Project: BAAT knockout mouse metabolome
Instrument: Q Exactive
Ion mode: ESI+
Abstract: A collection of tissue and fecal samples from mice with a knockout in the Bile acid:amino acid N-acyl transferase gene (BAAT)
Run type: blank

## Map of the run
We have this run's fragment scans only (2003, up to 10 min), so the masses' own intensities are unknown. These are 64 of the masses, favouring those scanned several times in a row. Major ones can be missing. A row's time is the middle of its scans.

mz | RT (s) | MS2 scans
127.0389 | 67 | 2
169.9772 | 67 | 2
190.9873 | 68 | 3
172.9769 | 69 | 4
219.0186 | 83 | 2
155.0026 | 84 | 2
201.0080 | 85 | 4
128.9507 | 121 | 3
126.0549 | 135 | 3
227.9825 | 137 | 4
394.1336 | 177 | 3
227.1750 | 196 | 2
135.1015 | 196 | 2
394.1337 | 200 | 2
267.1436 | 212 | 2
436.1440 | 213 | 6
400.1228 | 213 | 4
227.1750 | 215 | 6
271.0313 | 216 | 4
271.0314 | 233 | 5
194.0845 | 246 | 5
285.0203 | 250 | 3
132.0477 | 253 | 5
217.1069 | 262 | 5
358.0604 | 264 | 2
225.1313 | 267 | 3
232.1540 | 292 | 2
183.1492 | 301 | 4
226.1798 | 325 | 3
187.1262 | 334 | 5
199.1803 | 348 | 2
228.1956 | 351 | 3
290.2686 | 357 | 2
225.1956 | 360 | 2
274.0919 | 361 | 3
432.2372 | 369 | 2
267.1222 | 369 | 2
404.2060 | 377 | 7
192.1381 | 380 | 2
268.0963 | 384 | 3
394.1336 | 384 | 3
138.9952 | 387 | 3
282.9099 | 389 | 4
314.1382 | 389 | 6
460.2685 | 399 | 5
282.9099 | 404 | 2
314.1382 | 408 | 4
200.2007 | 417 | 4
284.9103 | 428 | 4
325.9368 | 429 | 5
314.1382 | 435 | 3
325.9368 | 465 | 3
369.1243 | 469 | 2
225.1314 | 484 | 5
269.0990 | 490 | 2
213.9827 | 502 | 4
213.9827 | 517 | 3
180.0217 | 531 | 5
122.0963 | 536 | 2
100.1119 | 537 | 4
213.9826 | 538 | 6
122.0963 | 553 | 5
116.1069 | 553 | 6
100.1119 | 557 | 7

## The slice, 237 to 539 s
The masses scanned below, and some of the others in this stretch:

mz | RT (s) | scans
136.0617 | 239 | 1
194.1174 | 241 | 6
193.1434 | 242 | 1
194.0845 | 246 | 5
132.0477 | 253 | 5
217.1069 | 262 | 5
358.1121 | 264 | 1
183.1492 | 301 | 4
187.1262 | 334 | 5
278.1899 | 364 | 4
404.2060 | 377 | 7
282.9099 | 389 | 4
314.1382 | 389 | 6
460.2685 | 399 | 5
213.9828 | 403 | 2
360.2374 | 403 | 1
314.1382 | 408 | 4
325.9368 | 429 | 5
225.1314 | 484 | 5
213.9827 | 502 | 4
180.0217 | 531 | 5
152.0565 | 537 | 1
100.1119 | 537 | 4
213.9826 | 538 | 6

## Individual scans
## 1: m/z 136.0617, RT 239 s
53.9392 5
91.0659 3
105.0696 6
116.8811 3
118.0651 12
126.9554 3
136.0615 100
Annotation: Ion formula probably C5H6N5+.

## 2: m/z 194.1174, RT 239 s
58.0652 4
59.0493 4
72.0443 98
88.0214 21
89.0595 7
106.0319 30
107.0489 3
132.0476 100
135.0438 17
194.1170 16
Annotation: Ion formula C11H16NO2+; adduct and structure open. A better scan would help confirm this. Some main peaks are unassigned, so the spectrum may be mixed.

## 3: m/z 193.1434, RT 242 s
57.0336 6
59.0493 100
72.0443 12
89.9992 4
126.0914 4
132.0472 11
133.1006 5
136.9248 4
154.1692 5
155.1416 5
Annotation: Ion formula probably C9H21O4+.
Annotated peaks:
  57.0336 C3H5O+
  59.0493 C3H7O+
Ranked candidates for C9H20O4 [M+H]+:
  2-[2-(2-hydroxypropoxy)propoxy]propan-1-ol, CC(O)COC(C)COC(C)CO (17%)
  none of these (83%)

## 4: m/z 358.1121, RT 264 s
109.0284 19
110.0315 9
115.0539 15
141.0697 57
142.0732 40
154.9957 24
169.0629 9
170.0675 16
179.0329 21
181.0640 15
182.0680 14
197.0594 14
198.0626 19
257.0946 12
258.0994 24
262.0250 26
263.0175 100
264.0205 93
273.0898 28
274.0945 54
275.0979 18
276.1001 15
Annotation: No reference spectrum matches. Formula: undetermined. Small ions: 141.0697 C11H9+, 115.0539 C9H7+, 109.0284 C6H5O2+.

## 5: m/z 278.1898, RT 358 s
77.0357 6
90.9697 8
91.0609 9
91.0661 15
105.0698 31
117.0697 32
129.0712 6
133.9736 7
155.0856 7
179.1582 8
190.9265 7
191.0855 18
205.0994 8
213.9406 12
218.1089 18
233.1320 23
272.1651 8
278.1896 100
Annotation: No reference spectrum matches. Formula candidates: C20H24N+ 0.92. Top candidate: [M+H]+ of C20H23N. Assuming C20H24N+: fragments: 233.1320 C18H17+, 191.0855 C15H11+, 155.0856 C12H11+, 117.0697 C9H9+, 105.0698 C8H9+. Losses from the precursor: C2H7N to 233.1320.

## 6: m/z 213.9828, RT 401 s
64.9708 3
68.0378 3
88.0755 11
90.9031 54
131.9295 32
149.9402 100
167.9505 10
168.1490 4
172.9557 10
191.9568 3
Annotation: Reads as inorganic or metal-containing ion.

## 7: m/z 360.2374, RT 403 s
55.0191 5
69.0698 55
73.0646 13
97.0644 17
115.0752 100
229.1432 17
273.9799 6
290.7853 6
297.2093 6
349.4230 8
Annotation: Ion formula probably C18H34NO6+.
Annotated peaks:
  69.0698 C5H9+
  73.0646 C4H9O+
  97.0644 C6H9O+
  115.0752 C6H11O2+
  229.1432 C12H21O4+
Ranked candidates for C18H30O6 [M+NH4]+:
  1,8,15-trioxacyclohenicosane-2,9,16-trione, O=C1CCCCCOC(=O)CCCCCOC(=O)CCCCCO1 (19%)
  CC1CCCC(=O)OC(C)CCCC(=O)OC(C)CCCC(=O)O1 (12%)
  none of these (69%)

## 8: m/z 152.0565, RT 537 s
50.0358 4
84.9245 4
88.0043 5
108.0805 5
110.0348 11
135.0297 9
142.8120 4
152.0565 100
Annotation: Ion formula C5H6N5O+; adduct and structure open.

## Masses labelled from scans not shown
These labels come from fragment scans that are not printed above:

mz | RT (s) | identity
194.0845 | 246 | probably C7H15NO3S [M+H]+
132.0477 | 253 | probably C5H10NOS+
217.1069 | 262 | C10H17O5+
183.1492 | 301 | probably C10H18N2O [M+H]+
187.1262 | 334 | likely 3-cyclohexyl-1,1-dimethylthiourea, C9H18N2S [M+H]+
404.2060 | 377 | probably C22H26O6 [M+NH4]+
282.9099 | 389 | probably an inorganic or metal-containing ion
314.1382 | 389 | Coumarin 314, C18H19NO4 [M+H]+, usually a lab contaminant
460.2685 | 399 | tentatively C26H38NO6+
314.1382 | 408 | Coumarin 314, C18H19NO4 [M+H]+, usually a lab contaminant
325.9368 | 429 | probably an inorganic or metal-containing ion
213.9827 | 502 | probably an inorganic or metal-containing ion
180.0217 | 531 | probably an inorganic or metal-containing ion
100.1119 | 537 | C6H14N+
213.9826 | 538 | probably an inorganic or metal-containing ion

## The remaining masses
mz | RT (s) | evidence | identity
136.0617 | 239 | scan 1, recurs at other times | tentatively C5H6N5+ (perhaps background, or a peak's tail)
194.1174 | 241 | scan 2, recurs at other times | probably C11H16NO2+ (the spectrum may be mixed) (perhaps background, or a peak's tail)
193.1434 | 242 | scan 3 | tentatively C9H21O4+
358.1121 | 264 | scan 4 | not assigned
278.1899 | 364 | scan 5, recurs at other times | not assigned (perhaps background, or a peak's tail)
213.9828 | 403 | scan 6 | probably an inorganic or metal-containing ion
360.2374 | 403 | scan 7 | tentatively C18H34NO6+
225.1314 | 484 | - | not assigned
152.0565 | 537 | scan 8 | probably C5H6N5O+